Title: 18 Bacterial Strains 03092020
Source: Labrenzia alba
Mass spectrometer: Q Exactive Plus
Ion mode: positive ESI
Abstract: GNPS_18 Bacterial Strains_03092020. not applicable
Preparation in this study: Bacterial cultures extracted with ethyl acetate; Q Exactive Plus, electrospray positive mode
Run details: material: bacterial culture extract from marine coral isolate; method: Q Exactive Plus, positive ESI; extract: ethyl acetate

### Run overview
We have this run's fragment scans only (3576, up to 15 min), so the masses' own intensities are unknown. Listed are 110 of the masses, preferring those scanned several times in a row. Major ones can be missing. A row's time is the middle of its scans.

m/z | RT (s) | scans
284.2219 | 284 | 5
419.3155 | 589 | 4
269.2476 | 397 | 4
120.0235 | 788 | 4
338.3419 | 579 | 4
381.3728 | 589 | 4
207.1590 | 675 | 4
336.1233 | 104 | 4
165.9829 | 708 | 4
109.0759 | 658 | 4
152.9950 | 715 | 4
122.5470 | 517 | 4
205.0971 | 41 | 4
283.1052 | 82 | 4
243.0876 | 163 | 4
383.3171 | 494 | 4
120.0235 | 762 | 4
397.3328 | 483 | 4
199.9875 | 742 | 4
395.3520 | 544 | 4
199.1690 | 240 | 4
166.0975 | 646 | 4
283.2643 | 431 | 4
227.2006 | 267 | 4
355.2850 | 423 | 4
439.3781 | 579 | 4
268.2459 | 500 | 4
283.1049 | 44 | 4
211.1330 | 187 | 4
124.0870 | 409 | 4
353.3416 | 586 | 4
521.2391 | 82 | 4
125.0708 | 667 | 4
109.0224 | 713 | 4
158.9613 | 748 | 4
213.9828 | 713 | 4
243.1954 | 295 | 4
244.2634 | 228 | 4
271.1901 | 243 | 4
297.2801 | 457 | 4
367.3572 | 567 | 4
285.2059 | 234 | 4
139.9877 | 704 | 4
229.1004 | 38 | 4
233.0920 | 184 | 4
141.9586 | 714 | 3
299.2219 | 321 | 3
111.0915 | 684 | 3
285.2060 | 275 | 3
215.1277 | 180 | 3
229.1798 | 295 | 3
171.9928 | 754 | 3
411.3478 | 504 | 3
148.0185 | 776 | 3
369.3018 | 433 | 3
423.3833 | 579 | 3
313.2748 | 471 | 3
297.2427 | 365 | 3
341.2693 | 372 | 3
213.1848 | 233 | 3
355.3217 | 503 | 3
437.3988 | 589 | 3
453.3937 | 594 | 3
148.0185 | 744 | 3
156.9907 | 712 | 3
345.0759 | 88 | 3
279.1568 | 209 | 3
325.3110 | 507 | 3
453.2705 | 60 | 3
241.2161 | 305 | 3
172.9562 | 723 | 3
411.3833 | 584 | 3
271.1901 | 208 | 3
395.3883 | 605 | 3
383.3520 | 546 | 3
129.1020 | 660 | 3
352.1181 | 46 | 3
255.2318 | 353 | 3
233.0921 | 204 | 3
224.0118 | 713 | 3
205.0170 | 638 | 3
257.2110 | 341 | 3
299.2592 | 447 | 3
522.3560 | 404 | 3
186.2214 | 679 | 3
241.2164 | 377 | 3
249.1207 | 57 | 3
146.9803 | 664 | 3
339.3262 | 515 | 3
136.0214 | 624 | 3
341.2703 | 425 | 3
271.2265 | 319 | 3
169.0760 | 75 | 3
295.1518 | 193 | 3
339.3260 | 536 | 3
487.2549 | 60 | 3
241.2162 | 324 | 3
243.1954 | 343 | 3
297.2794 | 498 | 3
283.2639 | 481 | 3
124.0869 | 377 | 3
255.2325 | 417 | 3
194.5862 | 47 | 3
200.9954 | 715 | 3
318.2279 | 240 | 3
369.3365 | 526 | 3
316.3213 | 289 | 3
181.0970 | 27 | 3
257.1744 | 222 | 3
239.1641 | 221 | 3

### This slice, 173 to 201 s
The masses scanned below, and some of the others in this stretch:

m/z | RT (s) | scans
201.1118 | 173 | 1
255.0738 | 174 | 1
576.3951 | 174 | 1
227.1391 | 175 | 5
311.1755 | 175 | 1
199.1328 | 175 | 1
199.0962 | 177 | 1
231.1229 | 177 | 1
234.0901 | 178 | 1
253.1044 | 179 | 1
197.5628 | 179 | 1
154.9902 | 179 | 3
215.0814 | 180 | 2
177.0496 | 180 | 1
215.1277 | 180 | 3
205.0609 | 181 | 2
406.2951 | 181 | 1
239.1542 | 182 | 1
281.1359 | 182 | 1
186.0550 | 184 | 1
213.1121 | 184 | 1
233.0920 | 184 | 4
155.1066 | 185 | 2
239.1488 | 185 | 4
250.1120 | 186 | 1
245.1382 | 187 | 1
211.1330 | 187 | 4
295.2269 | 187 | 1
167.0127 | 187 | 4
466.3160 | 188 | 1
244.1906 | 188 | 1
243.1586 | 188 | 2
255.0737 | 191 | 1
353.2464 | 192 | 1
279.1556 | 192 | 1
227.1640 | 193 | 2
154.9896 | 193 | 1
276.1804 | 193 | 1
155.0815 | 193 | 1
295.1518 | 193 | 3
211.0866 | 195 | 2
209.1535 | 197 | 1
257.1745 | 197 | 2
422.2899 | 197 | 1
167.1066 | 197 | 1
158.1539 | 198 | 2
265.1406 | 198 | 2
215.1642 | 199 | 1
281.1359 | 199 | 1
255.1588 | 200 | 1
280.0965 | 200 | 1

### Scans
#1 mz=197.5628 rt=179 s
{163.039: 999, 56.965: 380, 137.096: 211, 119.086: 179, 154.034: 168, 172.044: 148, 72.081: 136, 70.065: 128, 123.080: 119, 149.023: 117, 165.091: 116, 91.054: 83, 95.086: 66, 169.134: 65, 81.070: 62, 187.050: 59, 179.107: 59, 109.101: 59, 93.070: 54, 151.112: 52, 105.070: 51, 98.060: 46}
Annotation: No annotation.

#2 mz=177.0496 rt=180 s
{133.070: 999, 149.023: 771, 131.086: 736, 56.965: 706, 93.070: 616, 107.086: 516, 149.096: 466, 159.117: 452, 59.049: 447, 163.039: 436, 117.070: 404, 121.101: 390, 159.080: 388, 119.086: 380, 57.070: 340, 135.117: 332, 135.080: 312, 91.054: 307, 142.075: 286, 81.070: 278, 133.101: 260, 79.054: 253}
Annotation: Fragments with one fitting formula: 117.070 C9H9+, 91.054 C7H7+. Often a marker: 91.054 (benzyl or tropylium); isomers are possible.

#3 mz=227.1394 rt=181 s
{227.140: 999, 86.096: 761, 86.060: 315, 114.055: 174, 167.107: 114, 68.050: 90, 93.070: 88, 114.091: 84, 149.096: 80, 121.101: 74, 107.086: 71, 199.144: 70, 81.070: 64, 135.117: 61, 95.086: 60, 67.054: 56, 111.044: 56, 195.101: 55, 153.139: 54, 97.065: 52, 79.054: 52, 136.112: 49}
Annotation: C11H19N2O3+; most likely C11H18N2O3 as [M+H]+. No structure assigned. Estimated probability 0.94. Class: Carboxylic acids and derivatives.
Peak formulas, by exact mass:
- m/z 67.054 C5H7+
- m/z 68.050 C4H6N+
- m/z 79.054 C6H7+
- m/z 81.070 C6H9+
- m/z 86.060 C4H8NO+
- m/z 86.096 C5H12N+
- m/z 93.070 C7H9+
- m/z 95.086 C7H11+
- m/z 97.065 C6H9O+
- m/z 107.086 C8H11+
- m/z 111.044 C6H7O2+
- m/z 114.055 C5H8NO2+
- m/z 114.091 C6H12NO+
- m/z 121.101 C9H13+
- m/z 135.117 C10H15+ (CH4N2O3 lost)
- m/z 136.112 C9H14N+ (C2H5NO3 lost)
- m/z 149.096 C10H13O+ (CH6N2O2 lost)
- m/z 153.139 C9H17N2+ (C2H2O3 lost)
- m/z 167.107 C10H15O2+ (CH4N2O lost)
- m/z 199.144 C10H19N2O2+ (CO lost)
- m/z 227.140 C11H19N2O3+ precursor
Structure candidates for C11H18N2O3 [M+H]+, most likely first:
- cyclo(L-Leu-L-4-Hyp), CC(C)CC1NC(=O)C2CC(O)CN2C1=O (0.10)
- CC(C)CC1NC(=O)C2C(O)CCN2C1=O (0.06)
- CCC(C)C1NC(=O)C2CC(O)CN2C1=O (0.05)
- CCC(C)C1NC(=O)C2C(O)CCN2C1=O (0.05)
- other (0.74)

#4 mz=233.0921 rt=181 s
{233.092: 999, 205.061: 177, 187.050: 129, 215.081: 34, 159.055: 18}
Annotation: C12H12N2O3, seen as [M+H]+; assigned to nalidixic acid, CCn1cc(C(=O)O)c(=O)c2ccc(C)nc21. Estimated probability 0.93. Class: Diazanaphthalenes.
Peak formulas, by exact mass:
- m/z 159.055 C9H7N2O+ (C3H6O2 lost)
- m/z 187.050 C10H7N2O2+ (C2H6O lost)
- m/z 205.061 C10H9N2O3+ (C2H4 lost)
- m/z 215.081 C12H11N2O2+ (H2O lost)
- m/z 233.092 C12H13N2O3+ precursor
Structure candidates for C12H12N2O3 [M+H]+, most likely first:
- nalidixic acid, CCn1cc(C(=O)O)c(=O)c2ccc(C)nc21 (0.93)
- other (0.07)

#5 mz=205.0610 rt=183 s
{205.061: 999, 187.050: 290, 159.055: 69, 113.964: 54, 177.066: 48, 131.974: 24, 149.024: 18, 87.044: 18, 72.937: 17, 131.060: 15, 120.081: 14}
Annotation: Best ion formula, uncertain: C10H9N2O3+. Possibly formed in the source. Estimated probability 0.78.
Peak formulas, by exact mass:
- m/z 131.060 C8H7N2+ (C2H2O3 lost)
- m/z 149.024 C8H5O3+ (C2H4N2 lost)
- m/z 159.055 C9H7N2O+ (CH2O2 lost)
- m/z 177.066 C9H9N2O2+ (CO lost)
- m/z 187.050 C10H7N2O2+ (H2O lost)
- m/z 205.061 C10H9N2O3+ precursor

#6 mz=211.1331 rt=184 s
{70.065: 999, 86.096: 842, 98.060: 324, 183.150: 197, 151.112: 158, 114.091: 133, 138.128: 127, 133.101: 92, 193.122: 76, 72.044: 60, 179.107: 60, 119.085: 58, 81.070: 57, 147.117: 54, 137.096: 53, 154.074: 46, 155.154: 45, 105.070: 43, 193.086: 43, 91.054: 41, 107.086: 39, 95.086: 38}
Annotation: Mass differences fit C2H4O2 to 151.112. Fragments with one fitting formula: 151.112 C10H15O+, 147.117 C11H15+, 138.128 C9H16N+, 137.096 C9H13O+, 133.101 C10H13+, 119.085 C9H11+, 86.096 C5H12N+, 81.070 C6H9+. Often a marker: 86.096 (leucine or isoleucine immonium); isomers are possible.

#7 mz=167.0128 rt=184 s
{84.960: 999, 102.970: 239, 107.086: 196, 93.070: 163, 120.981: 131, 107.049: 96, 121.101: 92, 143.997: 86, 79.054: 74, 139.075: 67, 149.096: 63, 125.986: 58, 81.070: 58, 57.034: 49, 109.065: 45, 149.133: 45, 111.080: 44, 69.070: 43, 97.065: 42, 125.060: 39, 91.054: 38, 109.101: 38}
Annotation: Probably not a sample metabolite as such: calcium adduct ion, CaC5H7N2O2+. Estimated probability 0.54.

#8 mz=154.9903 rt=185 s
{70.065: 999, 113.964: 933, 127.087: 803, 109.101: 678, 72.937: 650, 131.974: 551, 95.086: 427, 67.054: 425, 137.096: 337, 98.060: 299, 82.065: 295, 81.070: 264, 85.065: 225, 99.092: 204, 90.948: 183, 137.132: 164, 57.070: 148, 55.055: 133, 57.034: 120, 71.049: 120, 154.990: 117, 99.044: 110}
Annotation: Probably not a sample metabolite as such: iron adduct ion, FeC4H7N2O+. Estimated probability 0.95.

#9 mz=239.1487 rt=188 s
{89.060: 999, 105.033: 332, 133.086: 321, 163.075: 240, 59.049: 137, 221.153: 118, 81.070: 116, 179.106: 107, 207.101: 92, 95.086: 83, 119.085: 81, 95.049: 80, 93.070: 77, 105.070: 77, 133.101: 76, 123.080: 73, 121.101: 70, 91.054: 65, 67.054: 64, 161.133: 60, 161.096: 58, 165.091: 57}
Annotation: Tentatively pentaethylene glycol, OCCOCCOCCOCCOCCO (C10H22O6, [M+H]+). A better scan would help confirm this. Estimated probability 0.52.
Peak formulas, by exact mass:
- m/z 59.049 C3H7O+
- m/z 67.054 C5H7+
- m/z 81.070 C6H9+
- m/z 89.060 C4H9O2+
- m/z 91.054 C7H7+
- m/z 93.070 C7H9+
- m/z 95.049 C6H7O+
- m/z 95.086 C7H11+
- m/z 105.033 C7H5O+
- m/z 105.070 C8H9+
- m/z 119.085 C9H11+
- m/z 121.101 C9H13+
- m/z 123.080 C8H11O+
- m/z 133.086 C6H13O3+
Structure candidates for C10H22O6 [M+H]+, most likely first:
- pentaethylene glycol, OCCOCCOCCOCCOCCO (0.52)
- other (0.48)

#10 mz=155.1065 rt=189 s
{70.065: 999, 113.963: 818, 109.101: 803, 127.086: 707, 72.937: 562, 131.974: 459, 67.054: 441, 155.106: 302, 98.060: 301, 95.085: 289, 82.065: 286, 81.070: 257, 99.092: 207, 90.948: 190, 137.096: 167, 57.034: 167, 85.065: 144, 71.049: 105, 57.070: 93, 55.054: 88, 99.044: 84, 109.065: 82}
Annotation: Mass differences fit H2O to 137.096, CH2O2 to 109.101, C2H4O2 to 95.085. Fragments with one fitting formula: 137.096 C9H13O+, 109.101 C8H13+, 109.065 C7H9O+, 99.092 C5H11N2+, 99.044 C5H7O2+, 98.060 C5H8NO+, 95.085 C7H11+, 85.065 C5H9O+, 82.065 C5H8N+, 81.070 C6H9+, 71.049 C4H7O+, 67.054 C5H7+, 57.070 C4H9+, 57.034 C3H5O+, 55.054 C4H7+.

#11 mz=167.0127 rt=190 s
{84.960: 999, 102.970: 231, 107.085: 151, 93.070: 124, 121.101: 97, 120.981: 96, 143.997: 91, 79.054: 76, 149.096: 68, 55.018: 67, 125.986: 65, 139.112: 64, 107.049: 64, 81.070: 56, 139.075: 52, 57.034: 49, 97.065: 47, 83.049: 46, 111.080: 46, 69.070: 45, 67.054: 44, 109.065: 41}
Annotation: Probably not a sample metabolite as such: calcium adduct ion, CaC5H7N2O2+. Estimated probability 0.54.

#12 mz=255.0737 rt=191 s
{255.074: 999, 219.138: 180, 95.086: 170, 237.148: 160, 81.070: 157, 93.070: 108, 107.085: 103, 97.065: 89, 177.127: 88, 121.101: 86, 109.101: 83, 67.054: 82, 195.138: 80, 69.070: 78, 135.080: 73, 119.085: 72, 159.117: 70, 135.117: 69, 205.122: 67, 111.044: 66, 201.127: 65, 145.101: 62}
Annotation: Ion formula C12H12N2NaO3+; adduct and structure open. Another ion of the same compound would help confirm this.

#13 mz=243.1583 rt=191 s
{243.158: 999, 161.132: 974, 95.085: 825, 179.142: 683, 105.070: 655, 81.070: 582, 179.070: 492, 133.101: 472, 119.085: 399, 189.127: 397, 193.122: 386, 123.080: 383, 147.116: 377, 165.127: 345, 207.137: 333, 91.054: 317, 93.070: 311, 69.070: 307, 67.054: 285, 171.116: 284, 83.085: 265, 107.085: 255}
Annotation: C13H23O4+; most likely C13H22O4 as [M+H]+. No structure assigned. Estimated probability 0.92. Class: Fatty Acyls.
Peak formulas, by exact mass:
- m/z 67.054 C5H7+
- m/z 69.070 C5H9+
- m/z 81.070 C6H9+
- m/z 83.085 C6H11+
- m/z 91.054 C7H7+
- m/z 93.070 C7H9+
- m/z 95.085 C7H11+
- m/z 105.070 C8H9+
- m/z 107.085 C8H11+
- m/z 119.085 C9H11+
- m/z 123.080 C8H11O+
- m/z 133.101 C10H13+
- m/z 147.116 C11H15+
- m/z 161.132 C12H17+
- m/z 165.127 C11H17O+ (C2H6O3 lost)
- m/z 171.116 C13H15+
- m/z 179.142 C12H19O+ (CH2O2 + H2O lost)
- m/z 189.127 C13H17O+ (3 H2O lost)
- m/z 193.122 C12H17O2+
- m/z 207.137 C13H19O2+ (2 H2O lost)
- m/z 243.158 C13H23O4+ precursor

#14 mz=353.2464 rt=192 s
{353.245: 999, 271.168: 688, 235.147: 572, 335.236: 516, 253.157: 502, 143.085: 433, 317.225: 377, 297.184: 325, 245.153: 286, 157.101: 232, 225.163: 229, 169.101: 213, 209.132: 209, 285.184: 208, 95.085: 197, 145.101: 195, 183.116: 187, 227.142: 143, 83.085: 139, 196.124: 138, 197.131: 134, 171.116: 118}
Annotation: Mass differences fit H2O to 335.236, 2 H2O to 317.225, C4H8 to 297.184, C5H8 to 285.184. Fragments with one fitting formula: 169.101 C13H13+, 157.101 C12H13+, 145.101 C11H13+, 143.085 C11H11+, 95.085 C7H11+, 83.085 C6H11+.

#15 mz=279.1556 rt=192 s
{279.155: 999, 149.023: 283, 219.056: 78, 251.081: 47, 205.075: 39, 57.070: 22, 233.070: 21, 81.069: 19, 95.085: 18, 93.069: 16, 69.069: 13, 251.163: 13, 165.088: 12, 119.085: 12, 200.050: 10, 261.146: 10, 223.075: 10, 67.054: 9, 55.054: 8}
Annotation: Best ion formula, uncertain: C14H24NaO4+. A better scan would help confirm this.

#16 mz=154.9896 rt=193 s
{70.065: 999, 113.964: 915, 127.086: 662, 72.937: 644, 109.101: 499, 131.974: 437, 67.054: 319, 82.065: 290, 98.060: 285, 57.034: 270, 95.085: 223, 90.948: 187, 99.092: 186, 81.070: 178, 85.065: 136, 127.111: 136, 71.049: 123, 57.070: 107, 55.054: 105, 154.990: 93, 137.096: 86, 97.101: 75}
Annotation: Probably not a sample metabolite as such: iron adduct ion, FeC4H7N2O+. Estimated probability 0.95.

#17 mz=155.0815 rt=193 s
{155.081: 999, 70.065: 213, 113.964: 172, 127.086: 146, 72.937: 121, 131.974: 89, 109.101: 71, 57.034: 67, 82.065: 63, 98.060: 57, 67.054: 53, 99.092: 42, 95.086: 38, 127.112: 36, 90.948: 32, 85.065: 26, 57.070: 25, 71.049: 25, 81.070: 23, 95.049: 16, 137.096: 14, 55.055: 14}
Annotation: [M+H]+ of C7H10N2O2; probably Cyclo-prolylglycine, O=C1NCC(=O)N2CCCC12 or a near isomer. Estimated probability 0.72. Class: Carboxylic acids and derivatives.
Peak formulas, by exact mass:
- m/z 55.055 C4H7+
- m/z 57.034 C3H5O+ (C4H6N2O lost)
- m/z 57.070 C4H9+ (C3H2N2O2 lost)
- m/z 67.054 C5H7+ (C2H4N2O2 lost)
- m/z 70.065 C4H8N+ (C3H3NO2 lost)
- m/z 71.049 C4H7O+ (C3H4N2O lost)
- m/z 81.070 C6H9+ (CH2N2O2 lost)
- m/z 82.065 C5H8N+ (C2H3NO2 lost)
- m/z 85.065 C5H9O+ (C2H2N2O lost)
- m/z 95.049 C6H7O+ (CH4N2O lost)
- m/z 98.060 C5H8NO+ (C2H3NO lost)
- m/z 99.092 C5H11N2+ (C2O2 lost)
- m/z 127.086 C6H11N2O+ (CO lost)
- m/z 155.081 C7H11N2O2+ precursor

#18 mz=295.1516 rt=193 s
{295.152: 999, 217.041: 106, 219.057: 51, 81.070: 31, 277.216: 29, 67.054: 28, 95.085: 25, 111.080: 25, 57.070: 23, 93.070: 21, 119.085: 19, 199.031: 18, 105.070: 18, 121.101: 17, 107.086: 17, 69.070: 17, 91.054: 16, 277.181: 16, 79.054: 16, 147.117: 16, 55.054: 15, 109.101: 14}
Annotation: C14H24NaO5+; most likely C14H24O5 as [M+Na]+. No structure assigned. Estimated probability 0.70.
Peak formulas, by exact mass:
- m/z 55.054 C4H7+
- m/z 57.070 C4H9+
- m/z 67.054 C5H7+
- m/z 69.070 C5H9+
- m/z 79.054 C6H7+
- m/z 81.070 C6H9+
- m/z 91.054 C7H7+
- m/z 93.070 C7H9+
- m/z 95.085 C7H11+
- m/z 105.070 C8H9+
- m/z 107.086 C8H11+
- m/z 109.101 C8H13+
- m/z 111.080 C7H11O+
- m/z 119.085 C9H11+
- m/z 121.101 C9H13+
- m/z 147.117 C11H15+
- m/z 295.152 C14H24NaO5+ precursor

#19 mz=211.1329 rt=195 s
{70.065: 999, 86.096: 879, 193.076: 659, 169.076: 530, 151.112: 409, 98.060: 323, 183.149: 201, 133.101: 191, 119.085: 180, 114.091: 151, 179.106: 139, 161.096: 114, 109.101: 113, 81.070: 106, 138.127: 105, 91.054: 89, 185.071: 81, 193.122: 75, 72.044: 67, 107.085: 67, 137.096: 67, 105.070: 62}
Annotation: Mass differences fit CH4O to 179.106, C2H4O2 to 151.112. Fragments with one fitting formula: 151.112 C10H15O+, 138.127 C9H16N+, 137.096 C9H13O+, 133.101 C10H13+, 119.085 C9H11+, 109.101 C8H13+, 107.085 C8H11+, 105.070 C8H9+, 91.054 C7H7+, 86.096 C5H12N+, 81.070 C6H9+. Often a marker: 86.096 (leucine or isoleucine immonium); isomers are possible.

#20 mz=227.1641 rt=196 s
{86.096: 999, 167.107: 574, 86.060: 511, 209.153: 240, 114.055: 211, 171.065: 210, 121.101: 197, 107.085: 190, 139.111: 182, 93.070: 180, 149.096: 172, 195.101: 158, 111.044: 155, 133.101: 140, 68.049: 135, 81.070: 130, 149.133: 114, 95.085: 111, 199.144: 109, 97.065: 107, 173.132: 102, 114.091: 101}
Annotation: Mass differences fit H2O to 209.153, 3 H2O to 173.132. Fragments with one fitting formula: 149.133 C11H17+, 121.101 C9H13+, 107.085 C8H11+, 97.065 C6H9O+, 95.085 C7H11+, 93.070 C7H9+, 81.070 C6H9+.

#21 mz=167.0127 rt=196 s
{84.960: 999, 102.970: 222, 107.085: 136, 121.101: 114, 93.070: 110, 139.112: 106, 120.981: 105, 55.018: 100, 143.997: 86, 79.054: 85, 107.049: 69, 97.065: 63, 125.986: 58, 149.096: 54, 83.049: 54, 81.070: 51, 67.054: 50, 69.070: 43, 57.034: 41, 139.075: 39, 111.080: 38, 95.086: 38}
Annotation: Probably not a sample metabolite as such: calcium adduct ion, CaC5H7N2O2+. Estimated probability 0.54.

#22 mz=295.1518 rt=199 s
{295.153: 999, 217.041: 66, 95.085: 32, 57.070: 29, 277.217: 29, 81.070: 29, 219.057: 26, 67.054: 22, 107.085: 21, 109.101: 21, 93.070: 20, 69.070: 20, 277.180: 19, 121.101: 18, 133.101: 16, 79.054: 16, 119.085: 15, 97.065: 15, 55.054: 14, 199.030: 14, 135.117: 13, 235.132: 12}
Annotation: Best ion formula, uncertain: C14H24NaO5+. Estimated probability 0.76.
Peak formulas, by exact mass:
- m/z 55.054 C4H7+
- m/z 57.070 C4H9+
- m/z 67.054 C5H7+
- m/z 69.070 C5H9+
- m/z 79.054 C6H7+
- m/z 81.070 C6H9+
- m/z 93.070 C7H9+
- m/z 95.085 C7H11+
- m/z 97.065 C6H9O+
- m/z 107.085 C8H11+
- m/z 109.101 C8H13+
- m/z 119.085 C9H11+
- m/z 121.101 C9H13+
- m/z 133.101 C10H13+
- m/z 135.117 C10H15+
- m/z 235.132 C14H19O3+
- m/z 295.153 C14H24NaO5+ precursor

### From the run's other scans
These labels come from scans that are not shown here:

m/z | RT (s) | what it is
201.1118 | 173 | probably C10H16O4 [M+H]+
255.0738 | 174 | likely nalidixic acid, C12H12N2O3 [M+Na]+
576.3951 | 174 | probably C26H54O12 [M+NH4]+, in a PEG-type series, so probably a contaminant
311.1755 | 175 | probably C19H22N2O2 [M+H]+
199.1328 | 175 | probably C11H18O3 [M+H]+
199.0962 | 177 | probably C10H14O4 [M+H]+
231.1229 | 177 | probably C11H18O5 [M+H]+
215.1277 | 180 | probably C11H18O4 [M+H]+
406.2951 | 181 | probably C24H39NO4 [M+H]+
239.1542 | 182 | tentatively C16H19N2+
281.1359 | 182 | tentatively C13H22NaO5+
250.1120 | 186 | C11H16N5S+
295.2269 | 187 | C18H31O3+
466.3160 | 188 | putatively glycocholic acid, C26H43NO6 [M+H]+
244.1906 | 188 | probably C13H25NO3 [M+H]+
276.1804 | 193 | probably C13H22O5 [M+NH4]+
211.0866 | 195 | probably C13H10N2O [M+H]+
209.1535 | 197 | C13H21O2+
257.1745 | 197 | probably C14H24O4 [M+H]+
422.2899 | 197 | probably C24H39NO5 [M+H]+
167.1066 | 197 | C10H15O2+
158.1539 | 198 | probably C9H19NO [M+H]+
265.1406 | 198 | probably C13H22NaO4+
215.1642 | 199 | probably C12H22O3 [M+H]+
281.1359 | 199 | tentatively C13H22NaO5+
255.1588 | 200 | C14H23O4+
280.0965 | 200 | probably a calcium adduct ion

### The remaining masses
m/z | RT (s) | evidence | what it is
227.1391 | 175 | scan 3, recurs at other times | probably C11H18N2O3 [M+H]+ (perhaps background, or a peak's tail)
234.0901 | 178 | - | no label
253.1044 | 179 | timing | probably [M+Na]+ of the molecule that gives 231.1229 (C11H18O5)
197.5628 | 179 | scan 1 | no label
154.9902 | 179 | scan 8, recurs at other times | probably an iron adduct ion (perhaps background, or a peak's tail)
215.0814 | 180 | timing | probably [M+H-H2O]+ of the molecule that gives 233.0920 (nalidixic acid)
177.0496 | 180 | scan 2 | no label
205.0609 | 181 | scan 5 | tentatively C10H9N2O3+
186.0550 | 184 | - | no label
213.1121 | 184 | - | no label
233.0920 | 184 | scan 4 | nalidixic acid, C12H12N2O3 [M+H]+
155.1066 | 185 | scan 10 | no label
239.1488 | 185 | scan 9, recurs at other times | tentatively pentaethylene glycol, C10H22O6 [M+H]+, usually a lab contaminant (perhaps background, or a peak's tail)
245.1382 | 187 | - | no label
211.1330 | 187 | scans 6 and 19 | no label
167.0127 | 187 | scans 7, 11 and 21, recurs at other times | probably a calcium adduct ion (perhaps background, or a peak's tail)
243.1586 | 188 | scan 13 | probably C13H22O4 [M+H]+
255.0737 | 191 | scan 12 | probably C12H12N2NaO3+
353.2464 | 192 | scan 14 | no label
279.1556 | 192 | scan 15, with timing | probably [M+Na]+ of the molecule that gives 257.1745 (C14H24O4)
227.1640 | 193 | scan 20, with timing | probably [M+H-NH3]+ of the molecule that gives 244.1906 (C13H25NO3)
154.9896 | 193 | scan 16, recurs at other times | probably an iron adduct ion (perhaps background, or a peak's tail)
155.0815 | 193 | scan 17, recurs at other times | likely Cyclo-prolylglycine or an isomer, C7H10N2O2 [M+H]+ (perhaps background, or a peak's tail)
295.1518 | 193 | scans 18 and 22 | probably C14H24O5 [M+Na]+

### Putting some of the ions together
- At 177 s, 2 masses probably come from one molecule, C11H18O5: 231.1229 [M+H]+ and 253.1044 [M+Na]+.
- At 184 s, 2 masses probably come from one molecule, nalidixic acid (C12H12N2O3): 233.0920 [M+H]+ and 215.0814 [M+H-H2O]+.
- At 188 s, 2 masses probably come from one molecule, C13H25NO3: 244.1906 [M+H]+ and 227.1640 [M+H-NH3]+.
- At 197 s, 2 masses probably come from one molecule, C14H24O4: 257.1745 [M+H]+ and 279.1556 [M+Na]+.